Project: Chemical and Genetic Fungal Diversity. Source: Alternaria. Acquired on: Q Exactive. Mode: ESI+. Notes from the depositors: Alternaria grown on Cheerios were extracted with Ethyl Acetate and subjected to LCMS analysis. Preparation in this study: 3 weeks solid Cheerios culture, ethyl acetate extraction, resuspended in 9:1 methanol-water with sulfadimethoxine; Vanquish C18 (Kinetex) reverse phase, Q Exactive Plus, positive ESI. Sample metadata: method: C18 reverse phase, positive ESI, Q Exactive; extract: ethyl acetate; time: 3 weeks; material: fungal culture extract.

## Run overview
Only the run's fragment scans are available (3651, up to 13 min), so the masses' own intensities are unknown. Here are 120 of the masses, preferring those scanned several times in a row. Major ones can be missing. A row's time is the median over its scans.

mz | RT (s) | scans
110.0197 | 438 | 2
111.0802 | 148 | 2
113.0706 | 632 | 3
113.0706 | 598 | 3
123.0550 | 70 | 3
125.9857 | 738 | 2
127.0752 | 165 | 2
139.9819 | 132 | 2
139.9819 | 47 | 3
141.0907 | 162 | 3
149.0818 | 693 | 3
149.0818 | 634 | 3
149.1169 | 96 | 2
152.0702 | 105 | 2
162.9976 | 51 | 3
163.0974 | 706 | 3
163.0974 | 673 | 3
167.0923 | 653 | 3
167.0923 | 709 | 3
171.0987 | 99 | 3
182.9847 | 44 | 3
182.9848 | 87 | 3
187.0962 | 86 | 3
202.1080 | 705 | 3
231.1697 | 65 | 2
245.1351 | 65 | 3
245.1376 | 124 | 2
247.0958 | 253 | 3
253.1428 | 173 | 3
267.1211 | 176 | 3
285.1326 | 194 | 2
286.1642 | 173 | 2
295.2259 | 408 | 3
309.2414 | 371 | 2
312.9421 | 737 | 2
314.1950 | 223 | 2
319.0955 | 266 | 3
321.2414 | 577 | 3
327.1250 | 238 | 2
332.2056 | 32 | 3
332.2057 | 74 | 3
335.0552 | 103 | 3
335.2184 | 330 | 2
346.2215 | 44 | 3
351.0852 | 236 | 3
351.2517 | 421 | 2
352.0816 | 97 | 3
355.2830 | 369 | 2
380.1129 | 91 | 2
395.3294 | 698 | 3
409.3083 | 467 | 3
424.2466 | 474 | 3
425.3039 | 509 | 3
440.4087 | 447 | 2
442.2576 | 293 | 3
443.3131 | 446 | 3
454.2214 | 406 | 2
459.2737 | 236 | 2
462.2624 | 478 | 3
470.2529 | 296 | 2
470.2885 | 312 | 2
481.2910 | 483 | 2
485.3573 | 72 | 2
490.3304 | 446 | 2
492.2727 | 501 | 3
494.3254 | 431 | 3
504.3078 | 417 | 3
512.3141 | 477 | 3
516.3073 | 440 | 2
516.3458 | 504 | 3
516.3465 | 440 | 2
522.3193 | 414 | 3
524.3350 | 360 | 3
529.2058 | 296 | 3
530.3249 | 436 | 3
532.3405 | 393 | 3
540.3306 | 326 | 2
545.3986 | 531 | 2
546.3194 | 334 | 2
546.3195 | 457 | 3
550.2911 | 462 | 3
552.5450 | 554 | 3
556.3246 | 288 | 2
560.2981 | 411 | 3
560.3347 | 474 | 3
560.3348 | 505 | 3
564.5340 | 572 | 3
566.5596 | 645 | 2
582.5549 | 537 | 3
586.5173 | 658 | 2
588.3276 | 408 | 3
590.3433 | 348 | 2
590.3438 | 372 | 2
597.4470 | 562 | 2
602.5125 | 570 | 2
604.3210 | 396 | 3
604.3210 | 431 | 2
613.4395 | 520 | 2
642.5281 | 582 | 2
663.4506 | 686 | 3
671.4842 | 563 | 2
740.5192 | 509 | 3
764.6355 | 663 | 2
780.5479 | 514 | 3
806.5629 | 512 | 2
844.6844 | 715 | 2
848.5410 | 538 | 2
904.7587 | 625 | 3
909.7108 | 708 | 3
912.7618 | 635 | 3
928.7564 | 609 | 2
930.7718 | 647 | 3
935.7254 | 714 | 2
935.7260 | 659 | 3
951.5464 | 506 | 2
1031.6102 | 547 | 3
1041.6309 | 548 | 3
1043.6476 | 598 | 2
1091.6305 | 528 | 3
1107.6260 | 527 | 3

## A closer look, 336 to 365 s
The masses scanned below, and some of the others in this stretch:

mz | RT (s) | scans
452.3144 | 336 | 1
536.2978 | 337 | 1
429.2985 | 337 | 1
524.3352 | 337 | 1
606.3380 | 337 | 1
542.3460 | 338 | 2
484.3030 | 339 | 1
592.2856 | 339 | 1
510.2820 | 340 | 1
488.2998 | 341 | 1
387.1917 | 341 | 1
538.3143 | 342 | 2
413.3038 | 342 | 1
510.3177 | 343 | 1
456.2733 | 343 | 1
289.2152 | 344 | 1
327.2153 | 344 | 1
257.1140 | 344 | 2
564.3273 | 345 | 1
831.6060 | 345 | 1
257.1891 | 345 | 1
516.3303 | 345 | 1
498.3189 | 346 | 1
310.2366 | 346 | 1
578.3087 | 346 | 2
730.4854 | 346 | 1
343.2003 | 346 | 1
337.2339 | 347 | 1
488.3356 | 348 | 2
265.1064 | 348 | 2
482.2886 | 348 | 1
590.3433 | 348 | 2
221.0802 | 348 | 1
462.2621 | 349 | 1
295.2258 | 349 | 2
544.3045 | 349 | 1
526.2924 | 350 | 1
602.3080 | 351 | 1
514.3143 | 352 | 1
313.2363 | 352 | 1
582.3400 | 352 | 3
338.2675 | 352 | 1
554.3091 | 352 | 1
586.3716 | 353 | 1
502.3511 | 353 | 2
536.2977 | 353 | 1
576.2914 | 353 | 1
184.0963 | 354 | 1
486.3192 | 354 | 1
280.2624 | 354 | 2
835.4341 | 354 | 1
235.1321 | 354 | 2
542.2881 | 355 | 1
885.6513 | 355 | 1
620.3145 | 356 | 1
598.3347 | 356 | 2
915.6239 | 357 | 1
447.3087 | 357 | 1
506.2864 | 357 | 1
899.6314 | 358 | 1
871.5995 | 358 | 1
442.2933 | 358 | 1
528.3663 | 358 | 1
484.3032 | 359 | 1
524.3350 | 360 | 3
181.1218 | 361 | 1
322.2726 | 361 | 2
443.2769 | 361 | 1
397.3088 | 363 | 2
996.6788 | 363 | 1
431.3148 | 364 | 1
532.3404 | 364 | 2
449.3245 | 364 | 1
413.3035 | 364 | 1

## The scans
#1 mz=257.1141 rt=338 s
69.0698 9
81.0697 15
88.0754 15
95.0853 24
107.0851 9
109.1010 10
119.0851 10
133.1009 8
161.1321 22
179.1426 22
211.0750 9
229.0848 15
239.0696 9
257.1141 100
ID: Ion formula C14H18NaO3+; adduct and structure open. Another ion of the same compound would help confirm this.
Fragment ions:
m/z 69.0698 C5H9+
m/z 81.0697 C6H9+
m/z 95.0853 C7H11+
m/z 107.0851 C8H11+
m/z 109.1010 C8H13+
m/z 119.0851 C9H11+
m/z 161.1321 C12H17+
m/z 257.1141 C14H18NaO3+ (precursor)

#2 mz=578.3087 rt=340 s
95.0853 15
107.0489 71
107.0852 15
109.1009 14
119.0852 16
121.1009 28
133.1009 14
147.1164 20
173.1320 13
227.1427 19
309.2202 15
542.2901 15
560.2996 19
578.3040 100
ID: Losses from the precursor: H2O to 560.2996. Tentative formulas, best first: C34H44NO7+, score 0.82. Assuming C34H44NO7+: fragment formulas: 560.2996 C34H42NO6+, 542.2901 C34H40NO5+, 309.2202 C22H29O+, 227.1427 C16H19O+, 173.1320 C13H17+, 119.0852 C9H11+, 109.1009 C8H13+, 107.0852 C8H11+, 107.0489 C7H7O+, 95.0853 C7H11+.

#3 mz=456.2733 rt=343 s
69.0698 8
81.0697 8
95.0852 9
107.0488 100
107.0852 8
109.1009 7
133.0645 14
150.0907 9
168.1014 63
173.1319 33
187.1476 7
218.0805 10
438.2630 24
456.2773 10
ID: Ion formula C27H38NO5+; adduct and structure open.
Fragment ions:
m/z 69.0698 C5H9+
m/z 81.0697 C6H9+
m/z 95.0852 C7H11+
m/z 107.0488 C7H7O+
m/z 107.0852 C8H11+
m/z 109.1009 C8H13+
m/z 133.0645 C9H9O+
m/z 150.0907 C9H12NO+
m/z 168.1014 C9H14NO2+
m/z 173.1319 C13H17+
m/z 187.1476 C14H19+
m/z 218.0805 C12H12NO3+
m/z 438.2630 C27H36NO4+
m/z 456.2773 C27H38NO5+ (precursor)

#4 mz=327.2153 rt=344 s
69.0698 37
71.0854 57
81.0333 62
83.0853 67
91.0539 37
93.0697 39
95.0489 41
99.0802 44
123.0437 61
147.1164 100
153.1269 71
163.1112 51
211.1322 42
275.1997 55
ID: Tentative composition C18H31O5+.
Fragment ions:
m/z 69.0698 C5H9+
m/z 71.0854 C5H11+
m/z 81.0333 C5H5O+
m/z 83.0853 C6H11+
m/z 91.0539 C7H7+
m/z 93.0697 C7H9+
m/z 95.0489 C6H7O+
m/z 99.0802 C6H11O+
m/z 123.0437 C7H7O2+
m/z 153.1269 C10H17O+
m/z 163.1112 C11H15O+
m/z 211.1322 C12H19O3+

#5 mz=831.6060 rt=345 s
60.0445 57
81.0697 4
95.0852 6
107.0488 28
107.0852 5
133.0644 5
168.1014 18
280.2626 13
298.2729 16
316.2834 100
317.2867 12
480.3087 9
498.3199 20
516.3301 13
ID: By mass alone: 107.0488 C7H7O+, 95.0852 C7H11+, 60.0445 C2H6NO+.

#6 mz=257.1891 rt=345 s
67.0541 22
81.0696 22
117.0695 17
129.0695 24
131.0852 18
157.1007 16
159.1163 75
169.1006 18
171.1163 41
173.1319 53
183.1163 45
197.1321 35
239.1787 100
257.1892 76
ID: Ion formula C18H25O+; adduct and structure open.
Fragment ions:
m/z 67.0541 C5H7+
m/z 81.0696 C6H9+
m/z 117.0695 C9H9+
m/z 129.0695 C10H9+
m/z 131.0852 C10H11+
m/z 157.1007 C12H13+
m/z 159.1163 C12H15+
m/z 169.1006 C13H13+
m/z 171.1163 C13H15+
m/z 173.1319 C13H17+
m/z 183.1163 C14H15+
m/z 197.1321 C15H17+
m/z 239.1787 C18H23+
m/z 257.1892 C18H25O+ (precursor)

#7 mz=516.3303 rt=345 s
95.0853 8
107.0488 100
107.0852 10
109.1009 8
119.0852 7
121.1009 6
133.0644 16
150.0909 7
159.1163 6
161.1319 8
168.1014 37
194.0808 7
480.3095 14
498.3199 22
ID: Ion formula C30H46NO6+; adduct and structure open.
Fragment ions:
m/z 95.0853 C7H11+
m/z 107.0488 C7H7O+
m/z 107.0852 C8H11+
m/z 109.1009 C8H13+
m/z 119.0852 C9H11+
m/z 133.0644 C9H9O+
m/z 150.0909 C9H12NO+
m/z 159.1163 C12H15+
m/z 161.1319 C12H17+
m/z 168.1014 C9H14NO2+
m/z 194.0808 C10H12NO3+
m/z 480.3095 C30H42NO4+
m/z 498.3199 C30H44NO5+

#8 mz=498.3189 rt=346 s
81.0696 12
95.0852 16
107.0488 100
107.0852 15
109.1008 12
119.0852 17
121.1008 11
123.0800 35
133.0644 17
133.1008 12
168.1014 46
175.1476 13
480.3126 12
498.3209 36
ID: By mass alone: 123.0800 C8H11O+, 119.0852 C9H11+, 109.1008 C8H13+, 107.0852 C8H11+, 107.0488 C7H7O+, 95.0852 C7H11+, 81.0696 C6H9+. Tentative formulas, best first: C30H44NO5+, score 0.43.

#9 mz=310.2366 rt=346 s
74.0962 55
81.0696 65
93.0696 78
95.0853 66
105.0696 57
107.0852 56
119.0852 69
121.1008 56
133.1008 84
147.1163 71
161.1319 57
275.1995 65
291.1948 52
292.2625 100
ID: Ion formula C18H32NO3+; adduct and structure open.
Fragment ions:
m/z 81.0696 C6H9+
m/z 93.0696 C7H9+
m/z 95.0853 C7H11+
m/z 105.0696 C8H9+
m/z 107.0852 C8H11+
m/z 119.0852 C9H11+
m/z 161.1319 C12H17+
m/z 275.1995 C18H27O2+

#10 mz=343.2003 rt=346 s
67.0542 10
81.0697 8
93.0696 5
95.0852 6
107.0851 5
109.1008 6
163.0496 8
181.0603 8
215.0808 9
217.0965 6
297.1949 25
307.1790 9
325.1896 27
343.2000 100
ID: Likely formula C20H26N2O3 ([M+H]+, ion C20H27N2O3+).
Fragment ions:
m/z 67.0542 C5H7+
m/z 81.0697 C6H9+
m/z 93.0696 C7H9+
m/z 95.0852 C7H11+
m/z 107.0851 C8H11+
m/z 109.1008 C8H13+
m/z 163.0496 C8H7N2O2+
m/z 181.0603 C8H9N2O3+
m/z 215.0808 C12H11N2O2+
m/z 217.0965 C12H13N2O2+
m/z 297.1949 C19H25N2O+
m/z 307.1790 C20H23N2O+
m/z 325.1896 C20H25N2O2+
m/z 343.2000 C20H27N2O3+ (precursor)

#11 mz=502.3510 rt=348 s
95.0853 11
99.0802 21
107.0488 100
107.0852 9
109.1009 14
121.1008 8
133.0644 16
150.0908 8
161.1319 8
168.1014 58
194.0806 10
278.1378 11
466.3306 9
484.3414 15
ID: Ion formula C30H48NO5+; adduct and structure open.
Fragment ions:
m/z 95.0853 C7H11+
m/z 99.0802 C6H11O+
m/z 107.0488 C7H7O+
m/z 107.0852 C8H11+
m/z 109.1009 C8H13+
m/z 133.0644 C9H9O+
m/z 150.0908 C9H12NO+
m/z 161.1319 C12H17+
m/z 168.1014 C9H14NO2+
m/z 194.0806 C10H12NO3+
m/z 278.1378 C15H20NO4+
m/z 466.3306 C30H44NO3+
m/z 484.3414 C30H46NO4+

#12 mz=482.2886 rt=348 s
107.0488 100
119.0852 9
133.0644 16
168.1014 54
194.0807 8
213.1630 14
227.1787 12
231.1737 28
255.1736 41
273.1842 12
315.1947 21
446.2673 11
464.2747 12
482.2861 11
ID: Ion formula C29H40NO5+; adduct and structure open.
Fragment ions:
m/z 107.0488 C7H7O+
m/z 119.0852 C9H11+
m/z 133.0644 C9H9O+
m/z 168.1014 C9H14NO2+
m/z 194.0807 C10H12NO3+
m/z 213.1630 C16H21+
m/z 227.1787 C17H23+
m/z 231.1737 C16H23O+
m/z 255.1736 C18H23O+
m/z 273.1842 C18H25O2+
m/z 315.1947 C20H27O3+
m/z 446.2673 C29H36NO3+
m/z 482.2861 C29H40NO5+ (precursor)

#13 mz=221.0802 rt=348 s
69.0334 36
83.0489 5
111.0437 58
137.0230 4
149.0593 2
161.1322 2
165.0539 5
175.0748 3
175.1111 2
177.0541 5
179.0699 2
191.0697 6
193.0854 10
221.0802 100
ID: Ion formula C12H13O4+; adduct and structure open. Possibly formed in the source.
Fragment ions:
m/z 69.0334 C4H5O+
m/z 83.0489 C5H7O+
m/z 111.0437 C6H7O2+
m/z 137.0230 C7H5O3+
m/z 165.0539 C9H9O3+
m/z 175.0748 C11H11O2+
m/z 177.0541 C10H9O3+
m/z 191.0697 C11H11O3+
m/z 193.0854 C11H13O3+
m/z 221.0802 C12H13O4+ (precursor)

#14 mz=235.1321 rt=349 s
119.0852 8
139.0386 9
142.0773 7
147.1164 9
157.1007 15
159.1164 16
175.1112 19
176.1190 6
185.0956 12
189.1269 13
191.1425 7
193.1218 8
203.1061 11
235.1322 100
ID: Ion formula C14H19O3+; adduct and structure open. Likely class: Pyrans.
Fragment ions:
m/z 119.0852 C9H11+
m/z 139.0386 C7H7O3+
m/z 142.0773 C11H10+•
m/z 157.1007 C12H13+
m/z 159.1164 C12H15+
m/z 175.1112 C12H15O+
m/z 176.1190 C12H16O+•
m/z 185.0956 C13H13O+
m/z 189.1269 C13H17O+
m/z 191.1425 C13H19O+
m/z 193.1218 C12H17O2+
m/z 203.1061 C13H15O2+
m/z 235.1322 C14H19O3+ (precursor)

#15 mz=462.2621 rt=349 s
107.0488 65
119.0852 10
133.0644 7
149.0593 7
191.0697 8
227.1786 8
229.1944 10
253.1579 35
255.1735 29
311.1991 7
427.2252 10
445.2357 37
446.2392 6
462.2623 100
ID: Ion formula C29H36NO4+; adduct and structure open.
Fragment ions:
m/z 107.0488 C7H7O+
m/z 119.0852 C9H11+
m/z 133.0644 C9H9O+
m/z 149.0593 C9H9O2+
m/z 191.0697 C11H11O3+
m/z 227.1786 C17H23+
m/z 229.1944 C17H25+
m/z 253.1579 C18H21O+
m/z 255.1735 C18H23O+
m/z 311.1991 C21H27O2+
m/z 427.2252 C29H31O3+
m/z 445.2357 C29H33O4+
m/z 462.2623 C29H36NO4+ (precursor)

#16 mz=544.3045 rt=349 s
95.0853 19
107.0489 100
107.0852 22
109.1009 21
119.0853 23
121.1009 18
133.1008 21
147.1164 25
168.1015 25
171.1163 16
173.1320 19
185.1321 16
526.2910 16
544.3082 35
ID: Likely formula C34H41NO5 ([M+H]+, ion C34H42NO5+).
Fragment ions:
m/z 95.0853 C7H11+
m/z 107.0489 C7H7O+
m/z 107.0852 C8H11+
m/z 109.1009 C8H13+
m/z 119.0853 C9H11+
m/z 168.1015 C9H14NO2+
m/z 171.1163 C13H15+
m/z 173.1320 C13H17+
m/z 185.1321 C14H17+
m/z 544.3082 C34H42NO5+ (precursor)
Possible structures for C34H41NO5 [M+H]+ (probability):
Phomapyrrolidone C, CC1=CC2(C)C(=C(C)C3C4CC(C)CC(C)C4C4Oc5ccc(cc5)CC5(O)N=C(O)C6(OC56)C(=O)C2C43)C1C 0.11
none of these 0.89

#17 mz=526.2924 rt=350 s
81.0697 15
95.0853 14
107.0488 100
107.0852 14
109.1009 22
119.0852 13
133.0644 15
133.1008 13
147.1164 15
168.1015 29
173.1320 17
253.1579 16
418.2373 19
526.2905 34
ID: Tentative composition C34H40NO4+. Another ion of the same compound would help confirm this.
Fragment ions:
m/z 81.0697 C6H9+
m/z 95.0853 C7H11+
m/z 107.0488 C7H7O+
m/z 107.0852 C8H11+
m/z 109.1009 C8H13+
m/z 119.0852 C9H11+
m/z 133.0644 C9H9O+
m/z 168.1015 C9H14NO2+
m/z 173.1320 C13H17+
m/z 253.1579 C18H21O+
m/z 418.2373 C27H32NO3+
m/z 526.2905 C34H40NO4+ (precursor)

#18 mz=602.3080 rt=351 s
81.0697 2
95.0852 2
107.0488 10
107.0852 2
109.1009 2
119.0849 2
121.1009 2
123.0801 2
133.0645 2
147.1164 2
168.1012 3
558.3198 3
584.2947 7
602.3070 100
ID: Losses from the precursor: CO2 to 558.3198. By mass alone: 123.0801 C8H11O+, 119.0849 C9H11+, 109.1009 C8H13+, 107.0852 C8H11+, 107.0488 C7H7O+, 95.0852 C7H11+, 81.0697 C6H9+. Tentative formulas, best first: C34H45NNaO7+, score 0.20.

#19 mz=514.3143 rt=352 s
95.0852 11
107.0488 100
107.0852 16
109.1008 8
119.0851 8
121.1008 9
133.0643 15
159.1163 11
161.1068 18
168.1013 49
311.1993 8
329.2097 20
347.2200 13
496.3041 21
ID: Ion formula C30H44NO6+; adduct and structure open.
Fragment ions:
m/z 95.0852 C7H11+
m/z 107.0488 C7H7O+
m/z 107.0852 C8H11+
m/z 109.1008 C8H13+
m/z 119.0851 C9H11+
m/z 133.0643 C9H9O+
m/z 159.1163 C12H15+
m/z 168.1013 C9H14NO2+
m/z 311.1993 C21H27O2+
m/z 329.2097 C21H29O3+
m/z 347.2200 C21H31O4+
m/z 496.3041 C30H42NO5+

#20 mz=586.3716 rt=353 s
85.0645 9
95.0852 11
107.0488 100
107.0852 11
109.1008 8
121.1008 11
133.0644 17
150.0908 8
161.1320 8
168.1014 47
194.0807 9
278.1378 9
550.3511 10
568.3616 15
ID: Tentative composition C34H52NO7+.
Fragment ions:
m/z 85.0645 C5H9O+
m/z 95.0852 C7H11+
m/z 107.0488 C7H7O+
m/z 107.0852 C8H11+
m/z 109.1008 C8H13+
m/z 133.0644 C9H9O+
m/z 150.0908 C9H12NO+
m/z 161.1320 C12H17+
m/z 168.1014 C9H14NO2+
m/z 194.0807 C10H12NO3+
m/z 278.1378 C15H20NO4+
m/z 550.3511 C34H48NO5+
m/z 568.3616 C34H50NO6+

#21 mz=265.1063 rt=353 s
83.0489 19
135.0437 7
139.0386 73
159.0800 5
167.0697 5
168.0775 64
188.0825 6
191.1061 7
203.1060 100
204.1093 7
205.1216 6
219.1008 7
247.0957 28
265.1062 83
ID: Ion formula C14H17O5+; adduct and structure open.
Fragment ions:
m/z 83.0489 C5H7O+
m/z 135.0437 C8H7O2+
m/z 139.0386 C7H7O3+
m/z 159.0800 C11H11O+
m/z 167.0697 C9H11O3+
m/z 168.0775 C9H12O3+•
m/z 191.1061 C12H15O2+
m/z 203.1060 C13H15O2+
m/z 219.1008 C13H15O3+
m/z 247.0957 C14H15O4+
m/z 265.1062 C14H17O5+ (precursor)

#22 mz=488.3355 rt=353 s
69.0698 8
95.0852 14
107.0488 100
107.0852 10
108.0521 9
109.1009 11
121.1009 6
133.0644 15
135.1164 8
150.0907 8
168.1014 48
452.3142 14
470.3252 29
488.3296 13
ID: Ion formula C29H46NO5+; adduct and structure open.
Fragment ions:
m/z 69.0698 C5H9+
m/z 95.0852 C7H11+
m/z 107.0488 C7H7O+
m/z 107.0852 C8H11+
m/z 109.1009 C8H13+
m/z 133.0644 C9H9O+
m/z 135.1164 C10H15+
m/z 150.0907 C9H12NO+
m/z 168.1014 C9H14NO2+
m/z 452.3142 C29H42NO3+
m/z 470.3252 C29H44NO4+

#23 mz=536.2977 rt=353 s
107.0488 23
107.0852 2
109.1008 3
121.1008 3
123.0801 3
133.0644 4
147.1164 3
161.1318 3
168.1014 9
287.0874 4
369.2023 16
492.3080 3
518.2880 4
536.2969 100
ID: Tentative composition C30H43NNaO6+. Another ion of the same compound would help confirm this.
Fragment ions:
m/z 107.0488 C7H7O+
m/z 107.0852 C8H11+
m/z 109.1008 C8H13+
m/z 123.0801 C8H11O+
m/z 133.0644 C9H9O+
m/z 161.1318 C12H17+
m/z 168.1014 C9H14NO2+
m/z 287.0874 C14H16NaO5+
m/z 369.2023 C21H30NaO4+
m/z 492.3080 C29H43NNaO4+
m/z 518.2880 C30H41NNaO5+
m/z 536.2969 C30H43NNaO6+ (precursor)

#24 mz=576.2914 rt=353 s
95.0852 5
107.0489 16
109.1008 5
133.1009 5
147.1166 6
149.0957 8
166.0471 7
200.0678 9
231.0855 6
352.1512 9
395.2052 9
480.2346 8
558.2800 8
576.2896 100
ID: Losses from the precursor: H2O to 558.2800. Tentative formulas, best first: C27H47NO10P+, score 0.61; C32H43NNaO7+, score 0.29. If right, neutral C27H46NO10P, [M+H]+. Assuming C27H47NO10P+: assigned product ions: 558.2800 C27H45NO9P+, 480.2346 C21H39NO9P+, 395.2052 C21H31O7+, 352.1512 C14H27NO7P+, 231.0855 C10H15O6+, 200.0678 C5H15NO5P+, 149.0957 C10H13O+, 109.1008 C8H13+, 107.0489 C7H7O+, 95.0852 C7H11+.

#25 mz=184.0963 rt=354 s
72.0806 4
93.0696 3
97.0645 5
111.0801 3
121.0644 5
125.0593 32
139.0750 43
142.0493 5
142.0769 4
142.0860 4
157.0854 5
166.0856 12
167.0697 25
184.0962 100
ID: Likely formula C9H13NO3 ([M+H]+, ion C9H14NO3+).
Fragment ions:
m/z 72.0806 C4H10N+
m/z 93.0696 C7H9+
m/z 97.0645 C6H9O+
m/z 111.0801 C7H11O+
m/z 121.0644 C8H9O+
m/z 125.0593 C7H9O2+
m/z 139.0750 C8H11O2+
m/z 142.0493 C6H8NO3+
m/z 142.0860 C7H12NO2+
m/z 157.0854 C8H13O3+
m/z 166.0856 C9H12NO2+
m/z 167.0697 C9H11O3+
m/z 184.0962 C9H14NO3+ (precursor)
Possible structures for C9H13NO3 [M+H]+ (probability):
3-Aipta, CC(=O)C1=C(O)C(C(C)C)NC1=O 0.15
none of these 0.85

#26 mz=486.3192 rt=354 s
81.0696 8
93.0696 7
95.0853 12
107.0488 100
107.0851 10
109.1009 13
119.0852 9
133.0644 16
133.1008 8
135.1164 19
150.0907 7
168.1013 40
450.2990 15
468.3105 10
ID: Ion formula C29H44NO5+; adduct and structure open.
Fragment ions:
m/z 81.0696 C6H9+
m/z 93.0696 C7H9+
m/z 95.0853 C7H11+
m/z 107.0488 C7H7O+
m/z 107.0851 C8H11+
m/z 109.1009 C8H13+
m/z 119.0852 C9H11+
m/z 133.0644 C9H9O+
m/z 135.1164 C10H15+
m/z 150.0907 C9H12NO+
m/z 168.1013 C9H14NO2+
m/z 450.2990 C29H40NO3+
m/z 468.3105 C29H42NO4+

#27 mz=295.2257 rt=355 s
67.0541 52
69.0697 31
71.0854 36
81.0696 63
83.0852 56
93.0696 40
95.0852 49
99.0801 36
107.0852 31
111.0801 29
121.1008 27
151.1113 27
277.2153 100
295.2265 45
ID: Ion formula C18H31O3+; adduct and structure open.
Fragment ions:
m/z 67.0541 C5H7+
m/z 69.0697 C5H9+
m/z 71.0854 C5H11+
m/z 81.0696 C6H9+
m/z 83.0852 C6H11+
m/z 93.0696 C7H9+
m/z 95.0852 C7H11+
m/z 99.0801 C6H11O+
m/z 107.0852 C8H11+
m/z 111.0801 C7H11O+
m/z 151.1113 C10H15O+
m/z 277.2153 C18H29O2+
m/z 295.2265 C18H31O3+ (precursor)

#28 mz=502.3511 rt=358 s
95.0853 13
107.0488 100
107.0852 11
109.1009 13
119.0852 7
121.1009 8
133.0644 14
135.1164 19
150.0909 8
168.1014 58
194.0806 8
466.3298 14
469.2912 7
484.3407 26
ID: Ion formula C30H48NO5+; adduct and structure open.
Fragment ions:
m/z 95.0853 C7H11+
m/z 107.0488 C7H7O+
m/z 107.0852 C8H11+
m/z 109.1009 C8H13+
m/z 119.0852 C9H11+
m/z 133.0644 C9H9O+
m/z 135.1164 C10H15+
m/z 150.0909 C9H12NO+
m/z 168.1014 C9H14NO2+
m/z 194.0806 C10H12NO3+
m/z 466.3298 C30H44NO3+
m/z 484.3407 C30H46NO4+

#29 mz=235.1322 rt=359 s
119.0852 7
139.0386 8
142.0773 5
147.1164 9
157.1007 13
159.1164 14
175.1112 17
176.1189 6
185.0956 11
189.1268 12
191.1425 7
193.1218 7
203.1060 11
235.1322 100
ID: Ion formula C14H19O3+; adduct and structure open. Likely class: Pyrans.
Fragment ions:
m/z 119.0852 C9H11+
m/z 139.0386 C7H7O3+
m/z 142.0773 C11H10+•
m/z 157.1007 C12H13+
m/z 159.1164 C12H15+
m/z 175.1112 C12H15O+
m/z 176.1189 C12H16O+•
m/z 185.0956 C13H13O+
m/z 189.1268 C13H17O+
m/z 191.1425 C13H19O+
m/z 193.1218 C12H17O2+
m/z 203.1060 C13H15O2+
m/z 235.1322 C14H19O3+ (precursor)

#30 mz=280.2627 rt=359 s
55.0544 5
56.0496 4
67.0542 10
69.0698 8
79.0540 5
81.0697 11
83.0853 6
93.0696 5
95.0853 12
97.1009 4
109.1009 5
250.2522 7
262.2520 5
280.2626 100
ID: Ion formula C18H34NO+; adduct and structure open.
Fragment ions:
m/z 55.0544 C4H7+
m/z 56.0496 C3H6N+
m/z 67.0542 C5H7+
m/z 69.0698 C5H9+
m/z 79.0540 C6H7+
m/z 81.0697 C6H9+
m/z 83.0853 C6H11+
m/z 93.0696 C7H9+
m/z 95.0853 C7H11+
m/z 97.1009 C7H13+
m/z 109.1009 C8H13+
m/z 250.2522 C17H32N+
m/z 262.2520 C18H32N+
m/z 280.2626 C18H34NO+ (precursor)

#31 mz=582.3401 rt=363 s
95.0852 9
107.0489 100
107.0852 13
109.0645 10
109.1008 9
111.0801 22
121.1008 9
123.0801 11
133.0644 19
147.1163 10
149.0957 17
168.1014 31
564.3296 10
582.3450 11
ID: Tentative composition C34H48NO7+.
Fragment ions:
m/z 95.0852 C7H11+
m/z 107.0489 C7H7O+
m/z 107.0852 C8H11+
m/z 109.0645 C7H9O+
m/z 109.1008 C8H13+
m/z 111.0801 C7H11O+
m/z 123.0801 C8H11O+
m/z 133.0644 C9H9O+
m/z 149.0957 C10H13O+
m/z 168.1014 C9H14NO2+
m/z 564.3296 C34H46NO6+
m/z 582.3450 C34H48NO7+ (precursor)

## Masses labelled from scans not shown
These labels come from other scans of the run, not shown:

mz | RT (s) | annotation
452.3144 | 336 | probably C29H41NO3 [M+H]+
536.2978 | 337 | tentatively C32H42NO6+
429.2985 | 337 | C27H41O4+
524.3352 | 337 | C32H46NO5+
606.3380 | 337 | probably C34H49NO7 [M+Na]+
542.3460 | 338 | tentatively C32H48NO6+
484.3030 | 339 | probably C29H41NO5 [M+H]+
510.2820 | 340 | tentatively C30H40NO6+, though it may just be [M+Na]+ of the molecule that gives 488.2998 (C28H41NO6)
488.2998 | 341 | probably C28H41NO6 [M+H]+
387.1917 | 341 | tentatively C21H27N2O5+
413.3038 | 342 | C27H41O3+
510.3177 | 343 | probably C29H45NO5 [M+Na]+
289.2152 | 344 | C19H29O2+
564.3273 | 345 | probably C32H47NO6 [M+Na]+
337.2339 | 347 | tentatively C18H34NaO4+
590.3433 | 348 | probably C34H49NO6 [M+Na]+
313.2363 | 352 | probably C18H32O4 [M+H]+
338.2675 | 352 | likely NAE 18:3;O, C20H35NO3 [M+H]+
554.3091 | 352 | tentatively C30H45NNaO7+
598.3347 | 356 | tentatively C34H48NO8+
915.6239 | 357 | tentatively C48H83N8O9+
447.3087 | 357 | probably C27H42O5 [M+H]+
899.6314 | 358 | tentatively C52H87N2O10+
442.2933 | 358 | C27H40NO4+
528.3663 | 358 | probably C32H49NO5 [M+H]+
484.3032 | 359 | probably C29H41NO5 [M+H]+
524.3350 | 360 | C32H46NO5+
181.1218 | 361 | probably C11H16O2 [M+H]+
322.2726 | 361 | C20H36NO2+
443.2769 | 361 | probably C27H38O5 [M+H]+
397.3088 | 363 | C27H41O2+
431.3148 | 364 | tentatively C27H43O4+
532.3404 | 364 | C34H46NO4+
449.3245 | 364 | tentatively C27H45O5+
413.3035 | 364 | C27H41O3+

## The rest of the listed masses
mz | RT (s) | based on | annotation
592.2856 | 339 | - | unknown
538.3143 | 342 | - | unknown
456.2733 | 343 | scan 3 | C27H38NO5+
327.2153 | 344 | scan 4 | tentatively C18H31O5+
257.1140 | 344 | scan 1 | probably C14H18NaO3+
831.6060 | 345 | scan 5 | unknown
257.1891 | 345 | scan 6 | C18H25O+
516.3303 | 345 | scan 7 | C30H46NO6+
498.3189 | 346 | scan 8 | unknown
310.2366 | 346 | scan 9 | C18H32NO3+
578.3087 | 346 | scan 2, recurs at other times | unknown (perhaps background, or a peak's tail)
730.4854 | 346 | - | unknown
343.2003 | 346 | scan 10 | probably C20H26N2O3 [M+H]+
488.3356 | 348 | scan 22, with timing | probably [M+H]+ of the molecule that gives 510.3177 (C29H45NO5)
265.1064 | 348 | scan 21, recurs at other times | C14H17O5+ (perhaps background, or a peak's tail)
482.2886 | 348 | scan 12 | C29H40NO5+
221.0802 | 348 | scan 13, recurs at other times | C12H13O4+ (perhaps background, or a peak's tail)
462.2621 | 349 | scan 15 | C29H36NO4+
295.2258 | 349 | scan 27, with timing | probably [M+H-H2O]+ of the molecule that gives 313.2363 (C18H32O4)
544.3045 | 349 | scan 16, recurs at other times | probably C34H41NO5 [M+H]+ (perhaps background, or a peak's tail)
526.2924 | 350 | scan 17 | tentatively C34H40NO4+
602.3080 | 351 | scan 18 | unknown
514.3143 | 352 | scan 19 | C30H44NO6+
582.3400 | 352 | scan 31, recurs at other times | tentatively C34H48NO7+ (perhaps background, or a peak's tail)
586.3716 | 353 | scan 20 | tentatively C34H52NO7+
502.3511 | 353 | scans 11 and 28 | C30H48NO5+
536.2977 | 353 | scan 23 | tentatively C30H43NNaO6+
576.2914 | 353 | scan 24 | unknown
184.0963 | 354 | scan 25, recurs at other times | probably C9H13NO3 [M+H]+ (perhaps background, or a peak's tail)
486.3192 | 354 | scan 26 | C29H44NO5+
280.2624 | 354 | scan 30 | C18H34NO+
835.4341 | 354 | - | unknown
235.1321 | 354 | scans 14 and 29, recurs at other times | C14H19O3+ (perhaps background, or a peak's tail)
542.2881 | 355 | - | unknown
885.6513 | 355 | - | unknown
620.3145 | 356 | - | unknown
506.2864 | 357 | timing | probably [M+Na]+ of the molecule that gives 484.3032 (C29H41NO5)
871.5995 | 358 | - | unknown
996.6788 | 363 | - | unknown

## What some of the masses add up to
- At 343 s, 2 masses probably come from one molecule, C29H45NO5: 510.3177 [M+Na]+ and 488.3356 [M+H]+.
- At 352 s, 2 masses probably come from one molecule, C18H32O4: 313.2363 [M+H]+ and 295.2258 [M+H-H2O]+.
- At 359 s, 2 masses probably come from one molecule, C29H41NO5: 484.3032 [M+H]+ and 506.2864 [M+Na]+.